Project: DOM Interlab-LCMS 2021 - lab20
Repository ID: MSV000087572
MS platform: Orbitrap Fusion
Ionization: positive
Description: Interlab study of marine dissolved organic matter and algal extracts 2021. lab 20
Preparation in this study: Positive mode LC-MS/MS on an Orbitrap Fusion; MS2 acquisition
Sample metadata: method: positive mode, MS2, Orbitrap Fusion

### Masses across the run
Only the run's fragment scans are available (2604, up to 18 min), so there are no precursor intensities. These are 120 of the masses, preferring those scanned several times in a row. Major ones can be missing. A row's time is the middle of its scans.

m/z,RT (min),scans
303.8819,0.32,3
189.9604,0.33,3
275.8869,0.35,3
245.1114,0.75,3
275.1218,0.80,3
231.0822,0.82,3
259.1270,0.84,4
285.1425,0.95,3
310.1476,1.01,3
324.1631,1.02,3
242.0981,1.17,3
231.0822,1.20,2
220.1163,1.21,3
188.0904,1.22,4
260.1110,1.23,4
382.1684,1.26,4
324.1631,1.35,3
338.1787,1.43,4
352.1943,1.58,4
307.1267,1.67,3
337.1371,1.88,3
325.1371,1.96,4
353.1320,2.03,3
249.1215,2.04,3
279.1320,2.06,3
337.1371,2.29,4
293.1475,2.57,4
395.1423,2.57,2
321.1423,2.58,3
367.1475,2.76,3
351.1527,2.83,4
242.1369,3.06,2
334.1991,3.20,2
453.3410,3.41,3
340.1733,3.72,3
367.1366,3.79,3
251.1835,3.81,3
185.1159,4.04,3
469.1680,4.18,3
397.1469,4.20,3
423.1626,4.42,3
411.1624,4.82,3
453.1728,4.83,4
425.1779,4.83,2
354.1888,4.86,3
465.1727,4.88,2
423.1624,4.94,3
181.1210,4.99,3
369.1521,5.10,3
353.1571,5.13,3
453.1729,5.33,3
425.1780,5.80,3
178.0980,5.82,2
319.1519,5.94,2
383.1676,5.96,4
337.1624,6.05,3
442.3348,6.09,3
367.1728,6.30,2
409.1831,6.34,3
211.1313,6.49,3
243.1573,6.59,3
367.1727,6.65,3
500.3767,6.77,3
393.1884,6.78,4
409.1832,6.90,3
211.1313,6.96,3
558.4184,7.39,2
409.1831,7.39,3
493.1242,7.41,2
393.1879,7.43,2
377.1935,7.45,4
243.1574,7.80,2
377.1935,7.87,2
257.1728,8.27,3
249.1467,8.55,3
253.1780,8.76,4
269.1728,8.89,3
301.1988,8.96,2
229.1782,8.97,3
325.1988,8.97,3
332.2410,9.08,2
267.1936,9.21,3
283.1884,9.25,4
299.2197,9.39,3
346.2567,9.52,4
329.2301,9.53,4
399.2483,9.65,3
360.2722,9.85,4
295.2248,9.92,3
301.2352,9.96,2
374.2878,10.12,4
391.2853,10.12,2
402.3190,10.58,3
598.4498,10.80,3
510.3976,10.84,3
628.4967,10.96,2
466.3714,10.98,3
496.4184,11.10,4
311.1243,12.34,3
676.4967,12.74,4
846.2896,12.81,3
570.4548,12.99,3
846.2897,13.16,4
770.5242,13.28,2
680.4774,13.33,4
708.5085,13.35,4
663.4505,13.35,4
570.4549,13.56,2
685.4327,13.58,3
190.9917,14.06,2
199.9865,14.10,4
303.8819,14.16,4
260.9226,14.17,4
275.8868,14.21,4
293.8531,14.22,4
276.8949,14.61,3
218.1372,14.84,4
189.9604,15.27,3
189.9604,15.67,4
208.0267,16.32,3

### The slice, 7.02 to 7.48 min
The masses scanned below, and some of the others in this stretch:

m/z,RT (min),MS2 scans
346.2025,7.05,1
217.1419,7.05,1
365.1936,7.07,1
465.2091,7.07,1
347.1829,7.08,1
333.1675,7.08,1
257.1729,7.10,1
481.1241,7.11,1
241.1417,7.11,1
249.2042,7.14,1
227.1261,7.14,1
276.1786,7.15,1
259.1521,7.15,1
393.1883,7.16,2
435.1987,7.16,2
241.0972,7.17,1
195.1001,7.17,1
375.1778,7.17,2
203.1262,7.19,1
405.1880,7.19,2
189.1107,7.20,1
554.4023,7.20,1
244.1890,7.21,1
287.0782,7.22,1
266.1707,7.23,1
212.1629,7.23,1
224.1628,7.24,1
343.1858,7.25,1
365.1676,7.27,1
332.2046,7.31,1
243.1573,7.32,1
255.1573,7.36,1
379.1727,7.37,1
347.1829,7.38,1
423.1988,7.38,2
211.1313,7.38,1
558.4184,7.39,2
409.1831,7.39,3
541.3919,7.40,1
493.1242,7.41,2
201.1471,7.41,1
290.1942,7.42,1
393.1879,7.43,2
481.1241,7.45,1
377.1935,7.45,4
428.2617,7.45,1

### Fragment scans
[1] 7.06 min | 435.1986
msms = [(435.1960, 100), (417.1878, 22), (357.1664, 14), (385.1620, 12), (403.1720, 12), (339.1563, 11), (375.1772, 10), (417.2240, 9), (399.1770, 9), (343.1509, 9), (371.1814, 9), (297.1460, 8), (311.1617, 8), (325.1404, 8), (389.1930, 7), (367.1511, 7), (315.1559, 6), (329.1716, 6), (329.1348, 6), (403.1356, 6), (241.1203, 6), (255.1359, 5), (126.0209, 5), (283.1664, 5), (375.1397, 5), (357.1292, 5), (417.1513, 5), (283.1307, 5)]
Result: C23H31O8+; most likely C23H30O8 as [M+H]+. No structure assigned. (p = 0.88).
Fragment ions:
241.1203 C16H17O2+
255.1359 C17H19O2+
283.1307 C18H19O3+
283.1664 C19H23O2+
297.1460 C19H21O3+
311.1617 C20H23O3+
315.1559 C19H23O4+
325.1404 C20H21O4+
329.1348 C19H21O5+
329.1716 C20H25O4+
339.1563 C21H23O4+
343.1509 C20H23O5+ (loss of C3H8O3)
357.1292 C20H21O6+
357.1664 C21H25O5+ (loss of C2H6O3)
367.1511 C22H23O5+
371.1814 C22H27O5+ (loss of CH2O2 + H2O)
375.1397 C20H23O7+ (loss of C3H8O)
375.1772 C21H27O6+ (loss of C2H4O2)
385.1620 C22H25O6+
389.1930 C22H29O6+ (loss of CH2O2)
399.1770 C23H27O6+ (loss of 2 H2O)
403.1720 C22H27O7+ (loss of CH4O)
417.1878 C23H29O7+ (loss of H2O)
435.1960 precursor

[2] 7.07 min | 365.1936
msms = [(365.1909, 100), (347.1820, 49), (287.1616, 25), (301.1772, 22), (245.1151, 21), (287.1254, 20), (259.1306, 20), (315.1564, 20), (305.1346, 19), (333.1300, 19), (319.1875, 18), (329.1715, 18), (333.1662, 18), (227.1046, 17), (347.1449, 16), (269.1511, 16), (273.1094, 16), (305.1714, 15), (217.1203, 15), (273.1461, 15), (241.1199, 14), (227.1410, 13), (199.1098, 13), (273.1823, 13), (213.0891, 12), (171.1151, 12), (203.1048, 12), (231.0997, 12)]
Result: C20H29O6+; most likely C20H28O6 as [M+H]+. No structure assigned. (p = 0.86).
Fragment ions:
171.1151 C13H15+
199.1098 C14H15O+
203.1048 C13H15O2+
217.1203 C14H17O2+
227.1410 C16H19O+
231.0997 C14H15O3+
245.1151 C15H17O3+
259.1306 C16H19O3+
269.1511 C18H21O2+
273.1461 C17H21O3+ (loss of C3H8O3)
273.1823 C18H25O2+ (loss of C2H4O4)
287.1254 C17H19O4+
287.1616 C18H23O3+ (loss of C2H6O3)
301.1772 C19H25O3+ (loss of CH2O2 + H2O)
305.1714 C18H25O4+ (loss of C2H4O2)
315.1564 C19H23O4+
319.1875 C19H27O4+ (loss of CH2O2)
329.1715 C20H25O4+ (loss of 2 H2O)
333.1662 C19H25O5+ (loss of CH4O)
347.1820 C20H27O5+ (loss of H2O)
365.1909 precursor

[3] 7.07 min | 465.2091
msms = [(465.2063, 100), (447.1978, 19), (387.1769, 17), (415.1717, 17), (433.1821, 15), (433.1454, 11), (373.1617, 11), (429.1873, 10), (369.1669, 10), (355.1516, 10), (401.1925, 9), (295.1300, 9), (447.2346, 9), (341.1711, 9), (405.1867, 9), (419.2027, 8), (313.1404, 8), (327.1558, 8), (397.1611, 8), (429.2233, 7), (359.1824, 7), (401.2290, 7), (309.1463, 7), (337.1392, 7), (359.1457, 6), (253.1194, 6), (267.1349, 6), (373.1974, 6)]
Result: C24H33O9+; most likely C24H32O9 as [M+H]+. No structure assigned. (p = 0.85).
Fragment ions:
253.1194 C17H17O2+
267.1349 C18H19O2+
313.1404 C19H21O4+
327.1558 C20H23O4+
341.1711 C21H25O4+
355.1516 C21H23O5+
359.1457 C20H23O6+
359.1824 C21H27O5+
369.1669 C22H25O5+
373.1617 C21H25O6+ (loss of C3H8O3)
373.1974 C22H29O5+ (loss of C2H4O4)
387.1769 C22H27O6+ (loss of C2H6O3)
397.1611 C23H25O6+
401.1925 C23H29O6+ (loss of CH2O2 + H2O)
405.1867 C22H29O7+ (loss of C2H4O2)
415.1717 C23H27O7+
419.2027 C23H31O7+ (loss of CH2O2)
429.1873 C24H29O7+ (loss of 2 H2O)
433.1821 C23H29O8+ (loss of CH4O)
447.1978 C24H31O8+ (loss of H2O)
465.2063 precursor

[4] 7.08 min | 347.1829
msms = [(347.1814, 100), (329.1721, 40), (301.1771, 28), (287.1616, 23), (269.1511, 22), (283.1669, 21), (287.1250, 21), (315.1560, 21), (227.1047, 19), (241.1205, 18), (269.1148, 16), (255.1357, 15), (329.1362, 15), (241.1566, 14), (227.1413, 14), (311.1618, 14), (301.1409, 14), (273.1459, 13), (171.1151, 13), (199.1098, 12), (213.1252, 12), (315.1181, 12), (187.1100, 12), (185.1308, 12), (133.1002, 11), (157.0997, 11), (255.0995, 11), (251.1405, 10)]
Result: Comes out with scan 2, and the two masses fit one molecule, C20H28O6, as [M+H]+ there and [M+H-H2O]+ here. So this ion is probably C20H27O5+.
Fragment ions:
133.1002 C10H13+
157.0997 C12H13+
171.1151 C13H15+
185.1308 C14H17+
187.1100 C13H15O+
199.1098 C14H15O+
213.1252 C15H17O+
227.1047 C15H15O2+
227.1413 C16H19O+
241.1205 C16H17O2+
241.1566 C17H21O+
251.1405 C18H19O+
255.1357 C17H19O2+ (loss of C3H8O3)
269.1148 C17H17O3+
269.1511 C18H21O2+ (loss of C2H6O3)
273.1459 C17H21O3+ (loss of C3H6O2)
283.1669 C19H23O2+ (loss of CH2O2 + H2O)
287.1250 C17H19O4+ (loss of C3H8O)
287.1616 C18H23O3+ (loss of C2H4O2)
301.1409 C18H21O4+ (loss of C2H6O)
301.1771 C19H25O3+ (loss of CH2O2)
311.1618 C20H23O3+ (loss of 2 H2O)
315.1560 C19H23O4+ (loss of CH4O)
329.1721 C20H25O4+ (loss of H2O)
347.1814 precursor

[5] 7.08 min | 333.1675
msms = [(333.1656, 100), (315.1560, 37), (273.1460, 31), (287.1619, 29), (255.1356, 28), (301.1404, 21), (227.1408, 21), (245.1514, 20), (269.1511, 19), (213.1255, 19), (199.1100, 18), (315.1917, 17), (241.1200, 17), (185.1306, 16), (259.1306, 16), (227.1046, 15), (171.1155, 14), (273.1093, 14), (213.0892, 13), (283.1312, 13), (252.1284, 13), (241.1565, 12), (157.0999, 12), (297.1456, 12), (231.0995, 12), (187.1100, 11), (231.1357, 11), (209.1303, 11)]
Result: The ion is C19H25O5+. (p = 1.00).
Fragment ions:
157.0999 C12H13+
171.1155 C13H15+
185.1306 C14H17+
187.1100 C13H15O+
199.1100 C14H15O+
209.1303 C16H17+
213.0892 C14H13O2+
213.1255 C15H17O+
227.1046 C15H15O2+
227.1408 C16H19O+
231.0995 C14H15O3+
231.1357 C15H19O2+
241.1200 C16H17O2+ (loss of C3H8O3)
241.1565 C17H21O+ (loss of C2H4O4)
245.1514 C16H21O2+ (loss of C3H4O3)
255.1356 C17H19O2+ (loss of C2H6O3)
259.1306 C16H19O3+ (loss of C3H6O2)
269.1511 C18H21O2+ (loss of CH2O2 + H2O)
273.1093 C16H17O4+ (loss of C3H8O)
273.1460 C17H21O3+ (loss of C2H4O2)
283.1312 C18H19O3+
287.1619 C18H23O3+ (loss of CH2O2)
297.1456 C19H21O3+ (loss of 2 H2O)
301.1404 C18H21O4+ (loss of CH4O)
315.1560 C19H23O4+ (loss of H2O)
333.1656 precursor

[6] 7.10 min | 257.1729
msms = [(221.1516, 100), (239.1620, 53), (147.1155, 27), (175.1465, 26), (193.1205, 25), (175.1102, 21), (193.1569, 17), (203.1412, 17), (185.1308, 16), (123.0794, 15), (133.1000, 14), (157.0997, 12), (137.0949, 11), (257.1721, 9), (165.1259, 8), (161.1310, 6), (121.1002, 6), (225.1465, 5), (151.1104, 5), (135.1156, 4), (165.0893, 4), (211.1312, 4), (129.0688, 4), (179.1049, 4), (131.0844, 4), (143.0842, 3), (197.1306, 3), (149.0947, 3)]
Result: C14H25O4+; most likely C14H24O4 as [M+H]+. No structure assigned. (p = 0.88).
Fragment ions:
121.1002 C9H13+
123.0794 C8H11O+
133.1000 C10H13+
135.1156 C10H15+
137.0949 C9H13O+
147.1155 C11H15+
151.1104 C10H15O+
157.0997 C12H13+
161.1310 C12H17+
165.1259 C11H17O+ (loss of C3H8O3)
175.1102 C12H15O+
175.1465 C13H19+
185.1308 C14H17+
193.1205 C12H17O2+
193.1569 C13H21O+ (loss of CH2O2 + H2O)
203.1412 C14H19O+ (loss of 3 H2O)
221.1516 C14H21O2+ (loss of 2 H2O)
225.1465 C13H21O3+ (loss of CH4O)
239.1620 C14H23O3+ (loss of H2O)
257.1721 precursor

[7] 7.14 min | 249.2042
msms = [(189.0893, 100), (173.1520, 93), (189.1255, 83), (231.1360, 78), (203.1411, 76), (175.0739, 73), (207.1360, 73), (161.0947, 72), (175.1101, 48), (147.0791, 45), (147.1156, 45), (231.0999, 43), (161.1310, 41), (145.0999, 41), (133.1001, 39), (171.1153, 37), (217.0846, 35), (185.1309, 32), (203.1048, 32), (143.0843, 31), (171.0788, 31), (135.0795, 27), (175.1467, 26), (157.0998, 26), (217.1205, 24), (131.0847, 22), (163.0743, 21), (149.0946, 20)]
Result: Tentative composition C13H29O4+. The call may need more than this one scan. Much of the strong signal is not assigned to this ion.

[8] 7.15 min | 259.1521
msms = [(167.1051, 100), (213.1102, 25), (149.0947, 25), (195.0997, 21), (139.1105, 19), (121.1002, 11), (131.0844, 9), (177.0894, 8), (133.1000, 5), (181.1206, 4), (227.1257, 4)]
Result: Tentatively dimethyl 4-oxoundecanedioate, COC(=O)CCCCCCC(=O)CCC(=O)OC or a related isomer (C13H22O5, [M+H]+). (p = 0.50).
Fragment ions:
121.1002 C9H13+
131.0844 C10H11+
133.1000 C10H13+
139.1105 C9H15O+
149.0947 C10H13O+
167.1051 C10H15O2+ (loss of C3H8O3)
177.0894 C11H13O2+
181.1206 C11H17O2+ (loss of C2H6O3)
195.0997 C11H15O3+
213.1102 C11H17O4+ (loss of C2H6O)
Chance of each structure for C13H22O5 [M+H]+:
dimethyl 4-oxoundecanedioate, COC(=O)CCCCCCC(=O)CCC(=O)OC 14%
none of these 86%

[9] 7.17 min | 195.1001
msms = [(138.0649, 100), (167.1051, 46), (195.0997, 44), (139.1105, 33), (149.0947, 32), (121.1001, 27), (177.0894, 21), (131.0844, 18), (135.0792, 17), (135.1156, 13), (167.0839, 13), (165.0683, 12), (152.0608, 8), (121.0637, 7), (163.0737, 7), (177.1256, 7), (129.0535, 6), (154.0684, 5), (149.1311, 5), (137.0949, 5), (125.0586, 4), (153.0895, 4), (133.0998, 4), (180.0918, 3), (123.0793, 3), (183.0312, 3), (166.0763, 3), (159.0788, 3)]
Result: C11H15O3+; most likely C11H14O3 as [M+H]+. No structure assigned. (p = 0.85).
Fragment ions:
121.0637 C8H9O+ (loss of C3H6O2)
121.1001 C9H13+ (loss of C2H2O3)
125.0586 C7H9O2+ (loss of C4H6O)
129.0535 C6H9O3+ (loss of C5H6)
131.0844 C10H11+ (loss of CH2O2 + H2O)
135.0792 C9H11O+ (loss of C2H4O2)
137.0949 C9H13O+ (loss of C2H2O2)
139.1105 C9H15O+ (loss of C2O2)
149.0947 C10H13O+ (loss of CH2O2)
153.0895 C9H13O2+ (loss of C2H2O)
163.0737 C10H11O2+ (loss of CH4O)
167.1051 C10H15O2+ (loss of CO)
177.0894 C11H13O2+ (loss of H2O)
195.0997 precursor

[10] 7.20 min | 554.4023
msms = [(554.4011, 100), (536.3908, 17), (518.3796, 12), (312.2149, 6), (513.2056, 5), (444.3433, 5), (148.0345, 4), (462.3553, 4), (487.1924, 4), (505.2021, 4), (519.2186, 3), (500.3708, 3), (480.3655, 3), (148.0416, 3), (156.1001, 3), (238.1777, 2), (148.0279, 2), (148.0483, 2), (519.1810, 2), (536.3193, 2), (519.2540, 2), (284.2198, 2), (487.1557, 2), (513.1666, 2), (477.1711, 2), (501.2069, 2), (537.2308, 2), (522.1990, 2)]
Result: Losses from the precursor: H2O to 536.3908, 2 H2O to 518.3796, 3 H2O to 500.3708. Fragments with one fitting formula: 156.1001 C8H14NO2+.

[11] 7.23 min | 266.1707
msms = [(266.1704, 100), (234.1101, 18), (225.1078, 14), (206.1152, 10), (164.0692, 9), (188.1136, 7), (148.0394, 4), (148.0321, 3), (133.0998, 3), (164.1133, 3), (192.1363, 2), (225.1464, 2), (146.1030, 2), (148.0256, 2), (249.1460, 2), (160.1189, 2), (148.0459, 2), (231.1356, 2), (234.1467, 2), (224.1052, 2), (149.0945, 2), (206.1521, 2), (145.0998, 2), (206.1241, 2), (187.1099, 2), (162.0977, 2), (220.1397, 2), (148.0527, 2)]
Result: The ion is C13H25NNaO3+. Another ion of the same compound would help confirm this.

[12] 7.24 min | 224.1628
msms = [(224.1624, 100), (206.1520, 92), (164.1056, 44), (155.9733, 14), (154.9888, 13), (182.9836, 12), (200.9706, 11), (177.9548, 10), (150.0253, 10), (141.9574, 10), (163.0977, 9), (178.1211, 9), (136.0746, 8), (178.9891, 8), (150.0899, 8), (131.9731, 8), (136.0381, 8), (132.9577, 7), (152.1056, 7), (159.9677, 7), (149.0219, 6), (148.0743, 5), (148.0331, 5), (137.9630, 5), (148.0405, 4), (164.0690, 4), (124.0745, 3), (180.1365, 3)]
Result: C13H22NO2+; most likely C13H21NO2 as [M+H]+. No structure assigned. (p = 0.82).
Fragment ions:
136.0746 C8H10NO+ (loss of C5H12O)
150.0899 C9H12NO+ (loss of C4H10O)
152.1056 C9H14NO+ (loss of C4H8O)
163.0977 C10H13NO+•
164.1056 C10H14NO+ (loss of C3H8O)
178.1211 C11H16NO+ (loss of C2H6O)
206.1520 C13H20NO+ (loss of H2O)
224.1624 precursor

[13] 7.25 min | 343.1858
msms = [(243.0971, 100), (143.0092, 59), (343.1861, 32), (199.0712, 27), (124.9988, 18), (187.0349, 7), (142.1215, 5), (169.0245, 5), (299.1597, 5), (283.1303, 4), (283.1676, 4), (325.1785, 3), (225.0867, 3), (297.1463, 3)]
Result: Tentatively bis(2-butoxyethyl) 2-hydroxyethyl phosphate, CCCCOCCOP(=O)(OCCO)OCCOCCCC or a related isomer (C14H31O7P, [M+H]+). (p = 0.51).
Fragment ions:
124.9988 C2H6O4P+
143.0092 C2H8O5P+
169.0245 C4H10O5P+
187.0349 C4H12O6P+
199.0712 C6H16O5P+
243.0971 C8H20O6P+
299.1597 C12H28O6P+ (loss of C2H4O)
343.1861 precursor
Chance of each structure for C14H31O7P [M+H]+:
bis(2-butoxyethyl) 2-hydroxyethyl phosphate, CCCCOCCOP(=O)(OCCO)OCCOCCCC 16%
none of these 84%

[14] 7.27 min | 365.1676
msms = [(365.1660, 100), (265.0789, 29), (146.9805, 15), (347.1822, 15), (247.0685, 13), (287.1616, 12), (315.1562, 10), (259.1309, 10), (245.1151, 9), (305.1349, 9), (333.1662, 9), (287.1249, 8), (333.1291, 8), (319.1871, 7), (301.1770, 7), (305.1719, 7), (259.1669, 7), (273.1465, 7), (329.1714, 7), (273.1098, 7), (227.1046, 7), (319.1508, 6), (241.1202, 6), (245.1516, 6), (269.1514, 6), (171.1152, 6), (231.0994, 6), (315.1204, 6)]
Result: Comes out with scan 13, and together they fit one molecule, C14H31O7P, as [M+H]+ there and [M+Na]+ here. So this ion is probably C14H31NaO7P+.

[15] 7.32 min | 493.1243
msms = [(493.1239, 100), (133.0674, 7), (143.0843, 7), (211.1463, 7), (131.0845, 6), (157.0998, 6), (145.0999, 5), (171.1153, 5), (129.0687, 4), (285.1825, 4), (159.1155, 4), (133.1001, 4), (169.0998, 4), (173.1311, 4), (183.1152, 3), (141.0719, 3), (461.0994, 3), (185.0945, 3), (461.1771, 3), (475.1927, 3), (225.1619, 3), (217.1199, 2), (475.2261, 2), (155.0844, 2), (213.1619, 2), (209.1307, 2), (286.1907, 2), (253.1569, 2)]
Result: Fragments with one fitting formula: 173.1311 C13H17+, 171.1153 C13H15+, 169.0998 C13H13+, 159.1155 C12H15+, 157.0998 C12H13+, 155.0844 C12H11+, 145.0999 C11H13+, 143.0843 C11H11+, 133.1001 C10H13+, 131.0845 C10H11+, 129.0687 C10H9+. Candidate ion formulas, none certain: C22H25N2O9S+, score 0.42.

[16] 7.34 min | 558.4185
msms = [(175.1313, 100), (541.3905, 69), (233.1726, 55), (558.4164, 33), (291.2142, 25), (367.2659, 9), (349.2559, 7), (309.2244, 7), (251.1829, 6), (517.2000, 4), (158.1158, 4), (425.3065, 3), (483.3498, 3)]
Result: Tentatively PPG (9), CC(O)COC(C)COC(C)COC(C)COC(C)COC(C)COC(C)COC(C)COC(C)CO or a related isomer (C27H56O10, [M+NH4]+). (p = 0.55).
Fragment ions:
175.1313 C9H19O3+
233.1726 C12H25O4+
251.1829 C12H27O5+
291.2142 C15H31O5+
309.2244 C15H33O6+
367.2659 C18H39O7+
541.3905 C27H57O10+ (loss of NH3)
558.4164 precursor
Chance of each structure for C27H56O10 [M+NH4]+:
PPG (9), CC(O)COC(C)COC(C)COC(C)COC(C)COC(C)COC(C)COC(C)COC(C)CO 18%
none of these 82%

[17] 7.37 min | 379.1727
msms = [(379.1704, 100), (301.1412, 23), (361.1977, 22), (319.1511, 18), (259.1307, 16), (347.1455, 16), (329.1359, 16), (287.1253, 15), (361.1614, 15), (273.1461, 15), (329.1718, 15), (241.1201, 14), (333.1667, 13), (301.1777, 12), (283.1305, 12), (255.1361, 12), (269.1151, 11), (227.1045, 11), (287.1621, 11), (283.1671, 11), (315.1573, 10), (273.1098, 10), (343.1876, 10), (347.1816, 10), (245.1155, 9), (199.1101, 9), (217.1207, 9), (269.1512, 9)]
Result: C20H27O7+; most likely C20H26O7 as [M+H]+. No structure assigned. (p = 0.71).
Fragment ions:
199.1101 C14H15O+
217.1207 C14H17O2+
227.1045 C15H15O2+
241.1201 C16H17O2+
245.1155 C15H17O3+
255.1361 C17H19O2+
259.1307 C16H19O3+
269.1151 C17H17O3+
269.1512 C18H21O2+
273.1098 C16H17O4+
273.1461 C17H21O3+
283.1305 C18H19O3+
283.1671 C19H23O2+ (loss of CH4O5)
287.1253 C17H19O4+ (loss of C3H8O3)
287.1621 C18H23O3+ (loss of C2H4O4)
301.1412 C18H21O4+ (loss of C2H6O3)
301.1777 C19H25O3+ (loss of CH2O4)
315.1573 C19H23O4+ (loss of CH2O2 + H2O)
319.1511 C18H23O5+ (loss of C2H4O2)
329.1359 C19H21O5+
333.1667 C19H25O5+ (loss of CH2O2)
347.1455 C19H23O6+ (loss of CH4O)
361.1614 C20H25O6+ (loss of H2O)
379.1704 precursor
Chance of each structure for C20H26O7 [M+H]+:
COC(=O)CC1OC(=O)C=C2C3(C)CCCC(C)(C(C)=O)C3C(O)C3OC213 15%
COC1C2OC(=O)C(C2C(C)C)C2C3OC3C3(CC(C(C)=O)C(=O)O3)C12C (in silico) 3%
none of these 82%

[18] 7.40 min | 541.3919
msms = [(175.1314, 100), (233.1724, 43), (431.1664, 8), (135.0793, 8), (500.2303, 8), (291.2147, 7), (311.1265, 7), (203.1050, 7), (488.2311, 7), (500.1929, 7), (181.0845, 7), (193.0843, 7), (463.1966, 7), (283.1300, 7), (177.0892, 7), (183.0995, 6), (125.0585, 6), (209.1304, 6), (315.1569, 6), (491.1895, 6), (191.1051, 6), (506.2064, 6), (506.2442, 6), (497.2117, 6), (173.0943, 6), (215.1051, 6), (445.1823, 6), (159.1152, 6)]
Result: Comes out with scan 16, and the two masses fit one molecule, C27H56O10, as [M+NH4]+ there and [M+H]+ here. Without that clue: Fragments with one fitting formula: 159.1152 C12H15+, 135.0793 C9H11O+, 125.0585 C7H9O2+. Candidate ion formulas, none certain: C27H57O10+, score 0.37.

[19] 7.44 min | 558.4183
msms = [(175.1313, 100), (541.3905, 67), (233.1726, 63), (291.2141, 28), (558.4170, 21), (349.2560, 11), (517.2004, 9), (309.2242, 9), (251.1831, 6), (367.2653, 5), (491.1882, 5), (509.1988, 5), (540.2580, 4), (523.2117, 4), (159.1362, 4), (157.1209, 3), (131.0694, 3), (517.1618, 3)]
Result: Tentative composition C27H60NO10+. (p = 0.55).
Fragment ions:
175.1313 C9H19O3+
233.1726 C12H25O4+
251.1831 C12H27O5+
291.2141 C15H31O5+
309.2242 C15H33O6+
367.2653 C18H39O7+
541.3905 C27H57O10+ (loss of NH3)
558.4170 precursor

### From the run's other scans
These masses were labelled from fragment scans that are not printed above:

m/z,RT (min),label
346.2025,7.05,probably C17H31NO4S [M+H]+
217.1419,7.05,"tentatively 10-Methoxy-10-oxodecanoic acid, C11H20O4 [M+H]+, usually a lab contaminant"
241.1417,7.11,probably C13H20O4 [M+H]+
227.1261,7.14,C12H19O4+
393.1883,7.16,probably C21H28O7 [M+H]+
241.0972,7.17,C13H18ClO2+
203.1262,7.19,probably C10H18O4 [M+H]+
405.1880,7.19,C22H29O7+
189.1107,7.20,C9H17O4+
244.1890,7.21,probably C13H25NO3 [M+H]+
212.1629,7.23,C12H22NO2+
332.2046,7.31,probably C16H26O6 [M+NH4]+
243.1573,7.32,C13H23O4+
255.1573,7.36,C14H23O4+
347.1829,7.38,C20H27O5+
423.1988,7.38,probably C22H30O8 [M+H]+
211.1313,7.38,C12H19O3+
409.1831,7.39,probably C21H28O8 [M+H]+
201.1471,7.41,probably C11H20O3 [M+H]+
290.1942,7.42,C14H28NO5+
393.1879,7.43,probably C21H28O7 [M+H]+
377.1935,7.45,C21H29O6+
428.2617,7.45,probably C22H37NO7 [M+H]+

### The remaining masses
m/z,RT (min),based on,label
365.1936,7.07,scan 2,probably C20H28O6 [M+H]+
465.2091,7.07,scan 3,probably C24H32O9 [M+H]+
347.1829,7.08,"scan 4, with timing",probably [M+H-H2O]+ of the molecule that gives 365.1936 (C20H28O6)
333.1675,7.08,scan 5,C19H25O5+
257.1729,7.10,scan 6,probably C14H24O4 [M+H]+
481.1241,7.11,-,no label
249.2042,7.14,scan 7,tentatively C13H29O4+ (the spectrum may be mixed)
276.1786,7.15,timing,probably [M+NH4]+ of the molecule that gives 259.1521 (tentatively dimethyl 4-oxoundecanedioate or an isomer)
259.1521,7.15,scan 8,"tentatively dimethyl 4-oxoundecanedioate or an isomer, C13H22O5 [M+H]+"
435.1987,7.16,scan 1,probably C23H30O8 [M+H]+
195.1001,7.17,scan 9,probably C11H14O3 [M+H]+
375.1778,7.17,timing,probably [M+H-H2O]+ of the molecule that gives 393.1883 (C21H28O7)
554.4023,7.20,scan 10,no label
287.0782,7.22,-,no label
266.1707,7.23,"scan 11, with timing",probably [M+Na]+ of the molecule that gives 244.1890 (C13H25NO3)
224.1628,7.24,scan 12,probably C13H21NO2 [M+H]+
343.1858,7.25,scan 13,"tentatively bis(2-butoxyethyl) 2-hydroxyethyl phosphate or an isomer, C14H31O7P [M+H]+, usually a lab contaminant"
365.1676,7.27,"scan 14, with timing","probably [M+Na]+ of the molecule that gives 343.1858 (tentatively bis(2-butoxyethyl) 2-hydroxyethyl phosphate or an isomer), usually a lab contaminant"
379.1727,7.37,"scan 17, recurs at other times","probably C20H26O7 [M+H]+ (perhaps background, or a peak's tail)"
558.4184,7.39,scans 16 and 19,"tentatively PPG (9) or an isomer, C27H56O10 [M+NH4]+, usually a lab contaminant"
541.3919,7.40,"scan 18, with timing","probably [M+H]+ of the molecule that gives 558.4184 (tentatively PPG (9) or an isomer), usually a lab contaminant"
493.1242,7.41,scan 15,no label
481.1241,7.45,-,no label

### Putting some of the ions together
- At 7.07 min, 2 masses probably come from one molecule, C20H28O6: 365.1936 [M+H]+ and 347.1829 [M+H-H2O]+.
- At 7.15 min, 2 masses probably come from one molecule, tentatively dimethyl 4-oxoundecanedioate or an isomer (C13H22O5): 259.1521 [M+H]+ and 276.1786 [M+NH4]+.
- At 7.16 min, 2 masses probably come from one molecule, C21H28O7: 393.1883 [M+H]+ and 375.1778 [M+H-H2O]+.
- At 7.21 min, 2 masses probably come from one molecule, C13H25NO3: 244.1890 [M+H]+ and 266.1707 [M+Na]+.
- At 7.25 min, 2 masses probably come from one molecule, tentatively bis(2-butoxyethyl) 2-hydroxyethyl phosphate or an isomer (C14H31O7P), usually a lab contaminant: 343.1858 [M+H]+ and 365.1676 [M+Na]+.
- At 7.39 min, 2 masses probably come from one molecule, tentatively PPG (9) or an isomer (C27H56O10), usually a lab contaminant: 558.4184 [M+NH4]+ and 541.3919 [M+H]+.